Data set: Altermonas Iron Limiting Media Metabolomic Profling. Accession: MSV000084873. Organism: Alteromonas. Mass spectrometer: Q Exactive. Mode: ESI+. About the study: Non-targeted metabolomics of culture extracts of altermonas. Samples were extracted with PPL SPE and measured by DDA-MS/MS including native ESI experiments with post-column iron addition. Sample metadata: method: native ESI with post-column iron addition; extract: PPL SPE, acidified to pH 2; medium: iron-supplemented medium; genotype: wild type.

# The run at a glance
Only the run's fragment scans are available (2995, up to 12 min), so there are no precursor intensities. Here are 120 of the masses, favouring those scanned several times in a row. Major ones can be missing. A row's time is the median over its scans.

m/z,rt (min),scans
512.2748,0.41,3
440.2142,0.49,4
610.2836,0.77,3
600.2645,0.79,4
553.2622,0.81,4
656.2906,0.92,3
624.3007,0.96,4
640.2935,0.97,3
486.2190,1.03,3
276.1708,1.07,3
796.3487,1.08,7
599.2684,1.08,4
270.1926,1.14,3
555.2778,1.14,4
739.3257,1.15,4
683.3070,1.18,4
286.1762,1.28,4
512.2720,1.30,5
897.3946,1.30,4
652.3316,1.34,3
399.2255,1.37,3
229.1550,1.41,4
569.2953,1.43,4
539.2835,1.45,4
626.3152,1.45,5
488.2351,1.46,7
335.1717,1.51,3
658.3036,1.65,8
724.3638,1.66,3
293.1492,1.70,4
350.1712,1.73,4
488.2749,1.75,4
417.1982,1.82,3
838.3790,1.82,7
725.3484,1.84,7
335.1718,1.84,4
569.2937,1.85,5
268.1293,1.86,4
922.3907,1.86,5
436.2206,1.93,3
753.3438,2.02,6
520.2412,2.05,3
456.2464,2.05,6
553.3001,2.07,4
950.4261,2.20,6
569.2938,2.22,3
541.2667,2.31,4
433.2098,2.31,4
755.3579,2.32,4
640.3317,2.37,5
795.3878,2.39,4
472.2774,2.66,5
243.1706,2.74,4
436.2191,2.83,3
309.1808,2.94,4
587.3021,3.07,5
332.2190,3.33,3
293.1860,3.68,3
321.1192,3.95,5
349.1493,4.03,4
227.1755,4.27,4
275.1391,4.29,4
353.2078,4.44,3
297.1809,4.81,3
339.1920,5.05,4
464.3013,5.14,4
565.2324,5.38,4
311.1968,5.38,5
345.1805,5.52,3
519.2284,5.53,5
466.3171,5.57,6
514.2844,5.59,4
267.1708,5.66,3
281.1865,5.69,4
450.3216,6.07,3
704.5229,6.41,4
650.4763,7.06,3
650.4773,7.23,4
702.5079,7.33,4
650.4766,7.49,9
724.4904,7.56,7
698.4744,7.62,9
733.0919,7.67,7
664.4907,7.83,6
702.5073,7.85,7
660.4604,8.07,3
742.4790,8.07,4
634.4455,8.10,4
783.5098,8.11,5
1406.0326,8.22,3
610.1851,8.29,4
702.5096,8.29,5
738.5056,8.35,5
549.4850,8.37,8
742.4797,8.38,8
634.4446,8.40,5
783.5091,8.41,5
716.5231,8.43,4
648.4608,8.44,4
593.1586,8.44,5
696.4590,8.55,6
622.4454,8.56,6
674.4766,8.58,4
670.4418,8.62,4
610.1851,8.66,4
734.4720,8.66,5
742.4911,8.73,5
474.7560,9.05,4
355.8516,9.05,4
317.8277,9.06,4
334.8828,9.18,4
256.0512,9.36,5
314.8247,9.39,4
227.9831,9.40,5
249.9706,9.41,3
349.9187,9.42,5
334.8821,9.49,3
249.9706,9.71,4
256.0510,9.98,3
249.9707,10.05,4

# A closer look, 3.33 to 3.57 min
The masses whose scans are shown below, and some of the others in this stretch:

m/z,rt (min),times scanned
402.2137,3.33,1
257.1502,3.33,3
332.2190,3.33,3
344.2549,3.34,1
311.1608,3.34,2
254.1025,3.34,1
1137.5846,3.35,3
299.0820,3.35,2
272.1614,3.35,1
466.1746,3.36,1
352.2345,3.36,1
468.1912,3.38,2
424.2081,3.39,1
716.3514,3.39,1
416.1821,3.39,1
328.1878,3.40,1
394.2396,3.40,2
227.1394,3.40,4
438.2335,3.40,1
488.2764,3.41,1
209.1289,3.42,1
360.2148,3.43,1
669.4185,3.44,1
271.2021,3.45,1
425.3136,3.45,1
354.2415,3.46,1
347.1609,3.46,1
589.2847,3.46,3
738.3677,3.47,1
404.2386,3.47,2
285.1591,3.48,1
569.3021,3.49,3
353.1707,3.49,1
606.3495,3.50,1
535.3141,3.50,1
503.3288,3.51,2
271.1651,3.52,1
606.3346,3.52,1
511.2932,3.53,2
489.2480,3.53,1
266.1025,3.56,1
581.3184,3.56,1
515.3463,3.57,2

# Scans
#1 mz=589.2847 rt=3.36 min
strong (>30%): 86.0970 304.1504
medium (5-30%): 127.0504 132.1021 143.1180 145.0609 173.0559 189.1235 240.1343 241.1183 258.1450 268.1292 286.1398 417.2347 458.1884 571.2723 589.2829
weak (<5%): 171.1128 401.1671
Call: Likely formula C24H40N6O11 ([M+H]+, ion C24H41N6O11+).
Assigned peaks:
  m/z 86.0970 C5H12N+
  m/z 127.0504 C5H7N2O2+
  m/z 132.1021 C6H14NO2+
  m/z 143.1180 C7H15N2O+
  m/z 145.0609 C5H9N2O3+
  m/z 173.0559 C6H9N2O4+
  m/z 189.1235 C8H17N2O3+
  m/z 240.1343 C11H18N3O3+
  m/z 241.1183 C11H17N2O4+
  m/z 258.1450 C11H20N3O4+
  m/z 268.1292 C12H18N3O4+
  m/z 286.1398 C12H20N3O5+
  m/z 304.1504 C12H22N3O6+
  m/z 458.1884 C18H28N5O9+
  m/z 571.2723 C24H39N6O10+ (loss of H2O)
  m/z 589.2829 precursor

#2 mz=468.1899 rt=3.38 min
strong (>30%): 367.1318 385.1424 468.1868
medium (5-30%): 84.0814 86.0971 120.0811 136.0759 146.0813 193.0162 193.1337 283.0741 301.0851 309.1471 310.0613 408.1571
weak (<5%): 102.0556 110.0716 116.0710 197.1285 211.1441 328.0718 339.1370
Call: By mass alone: 146.0813 C6H12NO3+, 136.0759 C8H10NO+, 120.0811 C8H10N+, 86.0971 C5H12N+, 84.0814 C5H10N+. Formula candidates: C22H31ClN3O6+ 0.12; C21H31N3O7P+ 0.11. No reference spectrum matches.

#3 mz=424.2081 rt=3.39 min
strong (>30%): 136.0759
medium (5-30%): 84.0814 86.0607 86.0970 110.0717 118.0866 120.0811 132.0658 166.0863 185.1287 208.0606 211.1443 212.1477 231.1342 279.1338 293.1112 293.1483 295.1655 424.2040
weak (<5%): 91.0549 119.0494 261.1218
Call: Tentative composition C20H30N3O7+. The call may need more than this one scan.
Structure candidates for C20H29N3O7 [M+H]+, most likely first:
  26% Tyr-Leu-Glu, CC(C)CC(NC(=O)C(N)Cc1ccc(O)cc1)C(=O)NC(CCC(=O)O)C(=O)O
  3% Tyr-Ile-Glu, CCC(C)C(NC(=O)C(N)Cc1ccc(O)cc1)C(=O)NC(CCC(=O)O)C(=O)O
  71% none of these
Assigned peaks:
  m/z 84.0814 C5H10N+
  m/z 86.0607 C4H8NO+
  m/z 86.0970 C5H12N+
  m/z 110.0717 C5H8N3+
  m/z 118.0866 C5H12NO2+
  m/z 120.0811 C8H10N+
  m/z 132.0658 C5H10NO3+
  m/z 136.0759 C8H10NO+
  m/z 166.0863 C9H12NO2+
  m/z 185.1287 C9H17N2O2+
  m/z 208.0606 C10H10NO4+
  m/z 211.1443 C11H19N2O2+
  m/z 231.1342 C10H19N2O4+
  m/z 279.1338 C14H19N2O4+
  m/z 295.1655 C15H23N2O4+
  m/z 424.2040 precursor

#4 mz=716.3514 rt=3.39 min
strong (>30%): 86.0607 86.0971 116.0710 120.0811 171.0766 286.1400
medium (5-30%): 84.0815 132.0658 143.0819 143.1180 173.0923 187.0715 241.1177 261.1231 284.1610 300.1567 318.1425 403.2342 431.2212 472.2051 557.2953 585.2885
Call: By mass alone: 173.0923 C7H13N2O3+, 171.0766 C7H11N2O3+, 143.1180 C7H15N2O+, 143.0819 C6H11N2O2+, 132.0658 C5H10NO3+, 120.0811 C8H10N+, 116.0710 C5H10NO2+, 86.0971 C5H12N+, 86.0607 C4H8NO+, 84.0815 C5H10N+. Formula: undetermined. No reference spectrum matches.

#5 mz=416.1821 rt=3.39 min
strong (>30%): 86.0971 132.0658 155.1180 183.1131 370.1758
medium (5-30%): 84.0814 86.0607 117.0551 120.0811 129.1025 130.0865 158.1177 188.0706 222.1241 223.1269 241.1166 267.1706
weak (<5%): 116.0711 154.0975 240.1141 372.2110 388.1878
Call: Formula C21H25N3O6 ([M+H]+), rings plus double bonds: 11. No structure assigned.
Assigned peaks:
  m/z 84.0814 C5H10N+
  m/z 86.0607 C4H8NO+
  m/z 86.0971 C5H12N+
  m/z 117.0551 C5H9O3+
  m/z 120.0811 C8H10N+
  m/z 129.1025 C6H13N2O+
  m/z 130.0865 C6H12NO2+
  m/z 132.0658 C5H10NO3+
  m/z 155.1180 C8H15N2O+
  m/z 158.1177 C8H16NO2+
  m/z 183.1131 C9H15N2O2+
  m/z 188.0706 C11H10NO2+
  m/z 222.1241 C11H16N3O2+
  m/z 370.1758 C20H24N3O4+ (loss of CH2O2)

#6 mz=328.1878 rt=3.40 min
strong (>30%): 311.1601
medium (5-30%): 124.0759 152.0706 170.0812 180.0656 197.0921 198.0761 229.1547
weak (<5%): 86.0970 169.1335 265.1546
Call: Ion formula C15H26N3O5+; adduct and structure open. Likely class: Carboxylic acids and derivatives.
Assigned peaks:
  m/z 124.0759 C7H10NO+
  m/z 152.0706 C8H10NO2+
  m/z 170.0812 C8H12NO3+
  m/z 180.0656 C9H10NO3+
  m/z 197.0921 C9H13N2O3+
  m/z 198.0761 C9H12NO4+
  m/z 229.1547 C11H21N2O3+ (loss of C4H5NO2)
  m/z 265.1546 C14H21N2O3+ (loss of CH5NO2)
  m/z 311.1601 C15H23N2O5+ (loss of NH3)

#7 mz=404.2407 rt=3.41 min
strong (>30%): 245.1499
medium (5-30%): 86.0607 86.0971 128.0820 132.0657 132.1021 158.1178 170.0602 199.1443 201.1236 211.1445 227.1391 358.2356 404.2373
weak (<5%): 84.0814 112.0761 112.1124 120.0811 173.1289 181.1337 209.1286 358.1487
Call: Likely formula C18H33N3O7 ([M+H]+, ion C18H34N3O7+).
Assigned peaks:
  m/z 84.0814 C5H10N+
  m/z 86.0607 C4H8NO+
  m/z 86.0971 C5H12N+
  m/z 112.1124 C7H14N+
  m/z 128.0820 C5H10N3O+
  m/z 132.0657 C5H10NO3+
  m/z 132.1021 C6H14NO2+
  m/z 158.1178 C8H16NO2+
  m/z 170.0602 C11H8NO+
  m/z 181.1337 C10H17N2O+
  m/z 199.1443 C10H19N2O2+
  m/z 201.1236 C9H17N2O3+
  m/z 211.1445 C11H19N2O2+
  m/z 227.1391 C11H19N2O3+
  m/z 245.1499 C11H21N2O4+
  m/z 358.2356 C17H32N3O5+ (loss of CH2O2)
  m/z 404.2373 precursor

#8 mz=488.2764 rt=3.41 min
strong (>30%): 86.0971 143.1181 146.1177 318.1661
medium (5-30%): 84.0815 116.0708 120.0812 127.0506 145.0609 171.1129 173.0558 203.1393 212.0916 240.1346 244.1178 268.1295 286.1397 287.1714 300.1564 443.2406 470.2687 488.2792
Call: Formula candidates: C26H38N3O6+ 0.73. If right, neutral C26H37N3O6, [M+H]+. If C26H38N3O6+: fragments: 318.1661 C13H24N3O6+, 300.1564 C13H22N3O5+, 286.1397 C12H20N3O5+, 268.1295 C12H18N3O4+, 244.1178 C11H18NO5+, 240.1346 C11H18N3O3+, 212.0916 C10H14NO4+, 203.1393 C9H19N2O3+, 173.0558 C6H9N2O4+, 171.1129 C8H15N2O2+, 146.1177 C7H16NO2+, 145.0609 C5H9N2O3+, 143.1181 C7H15N2O+, 127.0506 C5H7N2O2+, 120.0812 C8H10N+, 116.0708 C5H10NO2+, 86.0971 C5H12N+, 84.0815 C5H10N+. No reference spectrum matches.

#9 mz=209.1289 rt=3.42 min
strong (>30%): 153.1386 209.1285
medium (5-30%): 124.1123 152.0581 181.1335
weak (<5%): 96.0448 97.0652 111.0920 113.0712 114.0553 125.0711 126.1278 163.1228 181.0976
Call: Ion formula C11H17N2O2+; adduct and structure open.
Assigned peaks:
  m/z 96.0448 C5H6NO+
  m/z 111.0920 C6H11N2+ (loss of C5H6O2)
  m/z 113.0712 C5H9N2O+ (loss of C6H8O)
  m/z 114.0553 C5H8NO2+ (loss of C6H9N)
  m/z 124.1123 C8H14N+ (loss of C3H3NO2)
  m/z 125.0711 C6H9N2O+ (loss of C5H8O)
  m/z 126.1278 C8H16N+ (loss of C3HNO2)
  m/z 152.0581 C7H8N2O2+•
  m/z 153.1386 C9H17N2+ (loss of C2O2)
  m/z 163.1228 C10H15N2+ (loss of CH2O2)
  m/z 181.0976 C9H13N2O2+ (loss of C2H4)
  m/z 181.1335 C10H17N2O+ (loss of CO)
  m/z 209.1285 precursor

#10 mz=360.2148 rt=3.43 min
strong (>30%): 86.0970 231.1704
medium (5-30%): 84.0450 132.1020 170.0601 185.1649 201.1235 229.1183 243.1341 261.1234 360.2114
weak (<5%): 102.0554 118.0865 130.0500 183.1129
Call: Formula only (level 4): C16H29N3O6, [M+H]+.
Assigned peaks:
  m/z 84.0450 C4H6NO+
  m/z 86.0970 C5H12N+
  m/z 130.0500 C5H8NO3+
  m/z 132.1020 C6H14NO2+
  m/z 170.0601 C11H8NO+
  m/z 183.1129 C9H15N2O2+
  m/z 185.1649 C10H21N2O+
  m/z 201.1235 C9H17N2O3+
  m/z 229.1183 C10H17N2O4+
  m/z 231.1704 C11H23N2O3+
  m/z 243.1341 C11H19N2O4+
  m/z 261.1234 C14H17N2O3+
  m/z 360.2114 precursor

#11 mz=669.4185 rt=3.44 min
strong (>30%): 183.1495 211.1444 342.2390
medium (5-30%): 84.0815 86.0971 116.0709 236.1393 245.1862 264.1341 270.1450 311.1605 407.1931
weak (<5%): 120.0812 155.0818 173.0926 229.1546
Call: By mass alone: 116.0709 C5H10NO2+, 86.0971 C5H12N+, 84.0815 C5H10N+. Formula: undetermined. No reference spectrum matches.

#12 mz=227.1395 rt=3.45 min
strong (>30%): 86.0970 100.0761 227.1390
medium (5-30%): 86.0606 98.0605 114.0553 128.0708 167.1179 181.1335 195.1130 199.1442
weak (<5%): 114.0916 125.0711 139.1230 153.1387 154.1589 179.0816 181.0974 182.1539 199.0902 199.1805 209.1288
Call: Likely formula C11H18N2O3 ([M+H]+, ion C11H19N2O3+).
Assigned peaks:
  m/z 86.0606 C4H8NO+
  m/z 86.0970 C5H12N+
  m/z 98.0605 C5H8NO+
  m/z 100.0761 C5H10NO+
  m/z 114.0553 C5H8NO2+
  m/z 114.0916 C6H12NO+
  m/z 125.0711 C6H9N2O+
  m/z 128.0708 C6H10NO2+ (loss of C5H9NO)
  m/z 139.1230 C8H15N2+ (loss of C3H4O3)
  m/z 153.1387 C9H17N2+ (loss of C2H2O3)
  m/z 167.1179 C9H15N2O+ (loss of C2H4O2)
  m/z 179.0816 C9H11N2O2+
  m/z 181.0974 C9H13N2O2+ (loss of C2H6O)
  m/z 181.1335 C10H17N2O+ (loss of CH2O2)
  m/z 195.1130 C10H15N2O2+ (loss of CH4O)
  m/z 199.1442 C10H19N2O2+ (loss of CO)
  m/z 209.1288 C11H17N2O2+ (loss of H2O)
  m/z 227.1390 precursor

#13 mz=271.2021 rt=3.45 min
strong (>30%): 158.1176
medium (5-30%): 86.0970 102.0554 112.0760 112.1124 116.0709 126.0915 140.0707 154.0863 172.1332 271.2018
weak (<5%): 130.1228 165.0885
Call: Likely formula C14H26N2O3 ([M+H]+, ion C14H27N2O3+).
Structure candidates for C14H26N2O3 [M+H]+, most likely first:
  43% CC(C)CC(NC(C)C(=O)NC1CCCC1)C(=O)O
  7% CC(C)CC(NC(C)C(=O)N1CCCCC1)C(=O)O
  50% none of these
Assigned peaks:
  m/z 86.0970 C5H12N+
  m/z 102.0554 C4H8NO2+
  m/z 112.0760 C6H10NO+
  m/z 112.1124 C7H14N+
  m/z 116.0709 C5H10NO2+
  m/z 126.0915 C7H12NO+
  m/z 130.1228 C7H16NO+
  m/z 140.0707 C7H10NO2+
  m/z 154.0863 C8H12NO2+
  m/z 158.1176 C8H16NO2+
  m/z 172.1332 C9H18NO2+ (loss of C5H9NO)
  m/z 271.2018 precursor

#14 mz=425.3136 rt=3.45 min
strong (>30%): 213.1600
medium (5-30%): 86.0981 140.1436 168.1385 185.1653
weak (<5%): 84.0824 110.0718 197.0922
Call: Ion formula C22H41N4O4+; adduct and structure open.
Assigned peaks:
  m/z 140.1436 C9H18N+
  m/z 168.1385 C10H18NO+
  m/z 185.1653 C10H21N2O+
  m/z 213.1600 C11H21N2O2+

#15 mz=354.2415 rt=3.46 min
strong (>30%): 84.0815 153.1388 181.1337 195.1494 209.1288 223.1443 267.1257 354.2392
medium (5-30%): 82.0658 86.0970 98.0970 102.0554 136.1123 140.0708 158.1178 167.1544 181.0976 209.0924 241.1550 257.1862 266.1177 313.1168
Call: Tentative composition C18H32N3O4+.
Assigned peaks:
  m/z 82.0658 C5H8N+
  m/z 84.0815 C5H10N+
  m/z 86.0970 C5H12N+
  m/z 98.0970 C6H12N+
  m/z 102.0554 C4H8NO2+
  m/z 136.1123 C9H14N+
  m/z 140.0708 C7H10NO2+
  m/z 153.1388 C9H17N2+
  m/z 158.1178 C8H16NO2+
  m/z 167.1544 C10H19N2+
  m/z 181.0976 C9H13N2O2+
  m/z 181.1337 C10H17N2O+
  m/z 195.1494 C11H19N2O+
  m/z 209.0924 C10H13N2O3+
  m/z 209.1288 C11H17N2O2+
  m/z 223.1443 C12H19N2O2+
  m/z 241.1550 C12H21N2O3+
  m/z 257.1862 C13H25N2O3+ (loss of C5H7NO)
  m/z 354.2392 precursor

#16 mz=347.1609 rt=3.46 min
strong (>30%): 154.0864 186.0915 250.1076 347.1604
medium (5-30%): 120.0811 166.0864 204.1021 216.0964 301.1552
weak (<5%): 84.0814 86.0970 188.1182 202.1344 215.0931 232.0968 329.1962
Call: Likely formula C18H22N2O5 ([M+H]+, ion C18H23N2O5+). Likely class: Carboxylic acids and derivatives.
Assigned peaks:
  m/z 120.0811 C8H10N+
  m/z 154.0864 C8H12NO2+
  m/z 166.0864 C9H12NO2+
  m/z 186.0915 C12H12NO+
  m/z 204.1021 C12H14NO2+
  m/z 250.1076 C13H16NO4+ (loss of C5H7NO)
  m/z 301.1552 C17H21N2O3+ (loss of CH2O2)
  m/z 347.1604 precursor

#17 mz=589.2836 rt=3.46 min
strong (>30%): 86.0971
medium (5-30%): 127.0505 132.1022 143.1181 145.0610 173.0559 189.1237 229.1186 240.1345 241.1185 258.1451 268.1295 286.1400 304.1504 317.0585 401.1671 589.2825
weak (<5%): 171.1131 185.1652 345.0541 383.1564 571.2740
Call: Likely formula C24H40N6O11 ([M+H]+, ion C24H41N6O11+).
Assigned peaks:
  m/z 86.0971 C5H12N+
  m/z 127.0505 C5H7N2O2+
  m/z 132.1022 C6H14NO2+
  m/z 143.1181 C7H15N2O+
  m/z 145.0610 C5H9N2O3+
  m/z 171.1131 C8H15N2O2+
  m/z 173.0559 C6H9N2O4+
  m/z 189.1237 C8H17N2O3+
  m/z 229.1186 C10H17N2O4+
  m/z 240.1345 C11H18N3O3+
  m/z 241.1185 C11H17N2O4+
  m/z 258.1451 C11H20N3O4+
  m/z 268.1295 C12H18N3O4+
  m/z 286.1400 C12H20N3O5+
  m/z 304.1504 C12H22N3O6+
  m/z 401.1671 C16H25N4O8+
  m/z 571.2740 C24H39N6O10+ (loss of H2O)
  m/z 589.2825 precursor

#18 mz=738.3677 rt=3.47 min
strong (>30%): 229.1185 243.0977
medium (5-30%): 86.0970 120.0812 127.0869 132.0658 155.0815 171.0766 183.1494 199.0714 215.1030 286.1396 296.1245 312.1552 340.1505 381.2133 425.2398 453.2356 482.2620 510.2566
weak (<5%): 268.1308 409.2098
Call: By mass alone: 171.0766 C7H11N2O3+, 155.0815 C7H11N2O2+, 132.0658 C5H10NO3+, 127.0869 C6H11N2O+, 120.0812 C8H10N+, 86.0970 C5H12N+. Formula: undetermined. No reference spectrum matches.

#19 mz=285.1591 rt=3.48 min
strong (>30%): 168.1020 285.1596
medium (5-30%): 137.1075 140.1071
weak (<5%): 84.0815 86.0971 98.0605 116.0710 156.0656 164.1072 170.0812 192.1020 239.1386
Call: By mass alone: 164.1072 C10H14NO+, 140.1071 C8H14NO+, 137.1075 C8H13N2+, 98.0605 C5H8NO+. Formula candidates: C17H21N2O2+ 0.16. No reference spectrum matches.

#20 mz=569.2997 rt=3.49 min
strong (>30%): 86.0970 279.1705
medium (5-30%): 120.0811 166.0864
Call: By mass alone: 120.0811 C8H10N+, 86.0970 C5H12N+. Formula: undetermined. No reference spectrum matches.

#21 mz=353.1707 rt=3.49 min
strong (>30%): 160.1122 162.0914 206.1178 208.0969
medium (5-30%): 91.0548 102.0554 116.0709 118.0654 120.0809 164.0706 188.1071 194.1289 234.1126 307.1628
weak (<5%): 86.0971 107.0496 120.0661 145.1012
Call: Tentative composition C17H25N2O6+.
Assigned peaks:
  m/z 91.0548 C7H7+
  m/z 102.0554 C4H8NO2+
  m/z 116.0709 C5H10NO2+
  m/z 118.0654 C8H8N+
  m/z 120.0809 C8H10N+
  m/z 160.1122 C11H14N+
  m/z 162.0914 C10H12NO+
  m/z 164.0706 C9H10NO2+
  m/z 188.1071 C12H14NO+
  m/z 206.1178 C12H16NO2+
  m/z 208.0969 C11H14NO3+
  m/z 234.1126 C13H16NO3+

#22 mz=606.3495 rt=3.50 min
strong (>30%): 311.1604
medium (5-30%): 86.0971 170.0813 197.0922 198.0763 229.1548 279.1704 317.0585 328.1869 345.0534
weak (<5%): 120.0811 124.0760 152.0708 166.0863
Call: By mass alone: 170.0813 C8H12NO3+, 86.0971 C5H12N+. Formula: undetermined. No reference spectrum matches.

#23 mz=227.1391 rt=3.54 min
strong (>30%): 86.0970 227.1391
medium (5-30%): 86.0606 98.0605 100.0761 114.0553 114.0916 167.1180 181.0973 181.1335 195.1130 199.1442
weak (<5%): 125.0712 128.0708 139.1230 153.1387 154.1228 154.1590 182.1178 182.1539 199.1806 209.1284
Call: Likely formula C11H18N2O3 ([M+H]+, ion C11H19N2O3+).
Assigned peaks:
  m/z 86.0606 C4H8NO+
  m/z 86.0970 C5H12N+
  m/z 98.0605 C5H8NO+
  m/z 100.0761 C5H10NO+
  m/z 114.0553 C5H8NO2+
  m/z 114.0916 C6H12NO+
  m/z 125.0712 C6H9N2O+
  m/z 128.0708 C6H10NO2+ (loss of C5H9NO)
  m/z 153.1387 C9H17N2+ (loss of C2H2O3)
  m/z 167.1180 C9H15N2O+ (loss of C2H4O2)
  m/z 181.0973 C9H13N2O2+ (loss of C2H6O)
  m/z 181.1335 C10H17N2O+ (loss of CH2O2)
  m/z 182.1178 C10H16NO2+ (loss of CH3NO)
  m/z 195.1130 C10H15N2O2+ (loss of CH4O)
  m/z 199.1442 C10H19N2O2+ (loss of CO)
  m/z 209.1284 C11H17N2O2+ (loss of H2O)
  m/z 227.1391 precursor

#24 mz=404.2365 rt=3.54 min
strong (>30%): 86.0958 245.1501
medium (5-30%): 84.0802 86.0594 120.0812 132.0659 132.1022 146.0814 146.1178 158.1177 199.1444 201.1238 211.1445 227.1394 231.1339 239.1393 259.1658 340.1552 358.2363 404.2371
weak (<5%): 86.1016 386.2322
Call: By mass alone: 158.1177 C8H16NO2+, 146.1178 C7H16NO2+, 146.0814 C6H12NO3+, 132.1022 C6H14NO2+, 132.0659 C5H10NO3+, 120.0812 C8H10N+. Formula: undetermined. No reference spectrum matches.

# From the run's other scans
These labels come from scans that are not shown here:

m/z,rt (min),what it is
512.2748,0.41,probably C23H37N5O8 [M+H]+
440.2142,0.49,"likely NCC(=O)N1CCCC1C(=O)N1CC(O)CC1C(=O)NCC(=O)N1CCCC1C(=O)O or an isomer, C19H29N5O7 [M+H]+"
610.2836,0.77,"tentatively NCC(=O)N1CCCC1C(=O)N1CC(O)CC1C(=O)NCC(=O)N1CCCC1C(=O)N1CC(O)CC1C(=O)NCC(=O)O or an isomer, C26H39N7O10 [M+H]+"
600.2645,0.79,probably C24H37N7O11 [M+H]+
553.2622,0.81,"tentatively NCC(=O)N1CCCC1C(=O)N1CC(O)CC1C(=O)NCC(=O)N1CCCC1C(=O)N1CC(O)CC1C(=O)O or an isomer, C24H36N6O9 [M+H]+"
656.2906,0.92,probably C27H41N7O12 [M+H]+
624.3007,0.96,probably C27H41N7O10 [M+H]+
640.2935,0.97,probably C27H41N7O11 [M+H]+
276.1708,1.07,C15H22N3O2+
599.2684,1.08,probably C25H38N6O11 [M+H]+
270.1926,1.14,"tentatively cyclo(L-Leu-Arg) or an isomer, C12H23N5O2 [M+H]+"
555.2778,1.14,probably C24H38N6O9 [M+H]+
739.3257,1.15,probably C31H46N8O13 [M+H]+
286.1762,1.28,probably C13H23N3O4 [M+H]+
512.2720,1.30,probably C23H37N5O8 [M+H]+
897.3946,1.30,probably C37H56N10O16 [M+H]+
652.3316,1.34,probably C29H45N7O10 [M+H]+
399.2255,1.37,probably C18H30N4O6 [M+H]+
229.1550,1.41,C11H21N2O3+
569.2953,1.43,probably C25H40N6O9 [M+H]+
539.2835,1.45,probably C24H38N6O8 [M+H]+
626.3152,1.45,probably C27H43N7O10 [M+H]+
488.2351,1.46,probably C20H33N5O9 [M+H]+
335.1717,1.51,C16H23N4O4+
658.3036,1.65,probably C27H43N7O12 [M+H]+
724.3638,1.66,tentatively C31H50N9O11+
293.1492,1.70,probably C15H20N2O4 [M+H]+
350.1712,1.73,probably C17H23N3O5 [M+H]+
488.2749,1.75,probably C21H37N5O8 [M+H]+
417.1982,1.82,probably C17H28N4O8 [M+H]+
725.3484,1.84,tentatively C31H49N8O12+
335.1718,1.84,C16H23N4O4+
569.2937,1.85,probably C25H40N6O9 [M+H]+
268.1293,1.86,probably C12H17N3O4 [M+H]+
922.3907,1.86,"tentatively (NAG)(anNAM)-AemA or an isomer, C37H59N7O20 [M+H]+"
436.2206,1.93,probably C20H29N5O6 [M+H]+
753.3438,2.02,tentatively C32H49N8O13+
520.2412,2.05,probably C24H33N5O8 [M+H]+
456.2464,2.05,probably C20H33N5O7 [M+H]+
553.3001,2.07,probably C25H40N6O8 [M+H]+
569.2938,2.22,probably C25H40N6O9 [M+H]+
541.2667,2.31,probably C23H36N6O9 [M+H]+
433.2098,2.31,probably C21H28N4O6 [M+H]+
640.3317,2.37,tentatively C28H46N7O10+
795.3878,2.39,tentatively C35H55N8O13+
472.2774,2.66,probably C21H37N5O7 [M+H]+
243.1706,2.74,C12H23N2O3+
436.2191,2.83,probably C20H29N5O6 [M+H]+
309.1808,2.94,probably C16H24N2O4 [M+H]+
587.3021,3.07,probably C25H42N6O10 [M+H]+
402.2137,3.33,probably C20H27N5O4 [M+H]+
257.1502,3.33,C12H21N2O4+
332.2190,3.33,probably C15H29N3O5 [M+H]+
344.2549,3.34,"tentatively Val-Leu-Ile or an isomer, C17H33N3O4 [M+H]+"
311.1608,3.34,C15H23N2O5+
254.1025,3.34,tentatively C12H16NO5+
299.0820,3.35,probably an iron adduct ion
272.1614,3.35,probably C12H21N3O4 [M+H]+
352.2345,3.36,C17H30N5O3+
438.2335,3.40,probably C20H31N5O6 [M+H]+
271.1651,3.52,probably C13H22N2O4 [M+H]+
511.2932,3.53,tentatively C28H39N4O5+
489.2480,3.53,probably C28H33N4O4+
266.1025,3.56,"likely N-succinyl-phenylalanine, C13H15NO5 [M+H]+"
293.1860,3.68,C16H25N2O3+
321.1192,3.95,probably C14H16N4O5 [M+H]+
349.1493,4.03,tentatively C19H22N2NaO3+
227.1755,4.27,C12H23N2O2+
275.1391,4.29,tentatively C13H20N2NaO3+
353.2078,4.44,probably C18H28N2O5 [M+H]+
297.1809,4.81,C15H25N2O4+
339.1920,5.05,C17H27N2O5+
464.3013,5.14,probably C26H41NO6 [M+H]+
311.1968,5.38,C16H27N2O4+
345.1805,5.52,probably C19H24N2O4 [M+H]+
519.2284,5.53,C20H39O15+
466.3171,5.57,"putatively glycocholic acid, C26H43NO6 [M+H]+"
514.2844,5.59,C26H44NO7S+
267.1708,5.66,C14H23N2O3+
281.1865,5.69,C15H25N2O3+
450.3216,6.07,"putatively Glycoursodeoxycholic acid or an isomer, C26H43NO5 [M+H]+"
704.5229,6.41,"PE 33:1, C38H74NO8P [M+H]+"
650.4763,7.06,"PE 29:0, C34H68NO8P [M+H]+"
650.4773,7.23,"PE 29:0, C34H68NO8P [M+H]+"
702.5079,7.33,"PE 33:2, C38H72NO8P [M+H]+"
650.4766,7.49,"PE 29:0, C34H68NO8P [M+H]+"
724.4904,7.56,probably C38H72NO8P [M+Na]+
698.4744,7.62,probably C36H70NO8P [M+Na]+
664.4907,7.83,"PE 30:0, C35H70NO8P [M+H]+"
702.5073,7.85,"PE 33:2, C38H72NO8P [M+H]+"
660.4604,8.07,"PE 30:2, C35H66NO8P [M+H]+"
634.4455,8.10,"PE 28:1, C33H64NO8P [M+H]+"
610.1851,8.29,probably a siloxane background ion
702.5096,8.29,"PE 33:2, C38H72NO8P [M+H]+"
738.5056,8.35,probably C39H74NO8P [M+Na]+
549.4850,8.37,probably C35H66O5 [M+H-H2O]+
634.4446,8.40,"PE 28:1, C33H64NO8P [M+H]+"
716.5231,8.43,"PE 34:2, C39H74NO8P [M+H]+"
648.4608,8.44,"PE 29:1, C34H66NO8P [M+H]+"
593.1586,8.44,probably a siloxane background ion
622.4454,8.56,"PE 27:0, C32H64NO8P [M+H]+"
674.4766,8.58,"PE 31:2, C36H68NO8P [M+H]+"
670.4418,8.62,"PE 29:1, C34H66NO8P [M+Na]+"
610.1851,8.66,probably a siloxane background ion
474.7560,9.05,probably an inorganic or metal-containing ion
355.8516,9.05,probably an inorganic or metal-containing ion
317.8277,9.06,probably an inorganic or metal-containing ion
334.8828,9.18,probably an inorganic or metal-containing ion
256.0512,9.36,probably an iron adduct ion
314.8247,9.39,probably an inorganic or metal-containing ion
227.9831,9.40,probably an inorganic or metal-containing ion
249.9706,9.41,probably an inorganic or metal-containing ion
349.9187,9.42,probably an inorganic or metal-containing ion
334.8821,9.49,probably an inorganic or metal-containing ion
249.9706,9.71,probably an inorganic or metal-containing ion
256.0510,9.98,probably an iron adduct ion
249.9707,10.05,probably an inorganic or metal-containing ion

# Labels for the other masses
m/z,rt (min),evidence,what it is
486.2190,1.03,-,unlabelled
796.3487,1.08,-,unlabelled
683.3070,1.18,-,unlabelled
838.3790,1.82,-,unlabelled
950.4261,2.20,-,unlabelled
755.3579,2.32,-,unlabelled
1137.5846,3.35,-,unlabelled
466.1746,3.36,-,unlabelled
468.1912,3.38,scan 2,unlabelled
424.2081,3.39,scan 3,tentatively C20H30N3O7+
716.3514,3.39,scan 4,unlabelled
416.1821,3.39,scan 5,probably C21H25N3O6 [M+H]+
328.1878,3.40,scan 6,C15H26N3O5+
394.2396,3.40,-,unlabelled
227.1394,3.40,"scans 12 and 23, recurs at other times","probably C11H18N2O3 [M+H]+ (perhaps background, or a peak's tail)"
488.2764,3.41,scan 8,unlabelled
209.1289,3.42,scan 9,C11H17N2O2+
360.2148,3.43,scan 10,probably C16H29N3O6 [M+H]+
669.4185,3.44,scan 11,unlabelled
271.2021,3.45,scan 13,probably C14H26N2O3 [M+H]+
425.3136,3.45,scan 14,C22H41N4O4+
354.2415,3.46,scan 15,tentatively C18H32N3O4+
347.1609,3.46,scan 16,probably C18H22N2O5 [M+H]+
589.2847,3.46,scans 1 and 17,probably C24H40N6O11 [M+H]+
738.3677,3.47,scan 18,unlabelled
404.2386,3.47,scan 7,probably C18H33N3O7 [M+H]+
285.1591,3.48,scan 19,unlabelled
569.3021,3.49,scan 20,unlabelled
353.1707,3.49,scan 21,tentatively C17H25N2O6+
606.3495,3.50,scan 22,unlabelled
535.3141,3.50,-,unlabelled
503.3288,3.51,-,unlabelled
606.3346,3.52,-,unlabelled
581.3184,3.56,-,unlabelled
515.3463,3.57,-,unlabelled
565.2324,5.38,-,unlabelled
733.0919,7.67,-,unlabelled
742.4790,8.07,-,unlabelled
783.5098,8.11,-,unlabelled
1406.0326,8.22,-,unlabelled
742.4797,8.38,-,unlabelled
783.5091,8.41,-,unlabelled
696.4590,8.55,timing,probably [M+Na]+ of the molecule that gives 674.4766 (PE 31:2)
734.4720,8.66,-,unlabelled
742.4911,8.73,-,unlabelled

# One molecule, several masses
- At 8.58 min, 2 masses probably come from one molecule, PE 31:2 (C36H68NO8P): 674.4766 [M+H]+ and 696.4590 [M+Na]+.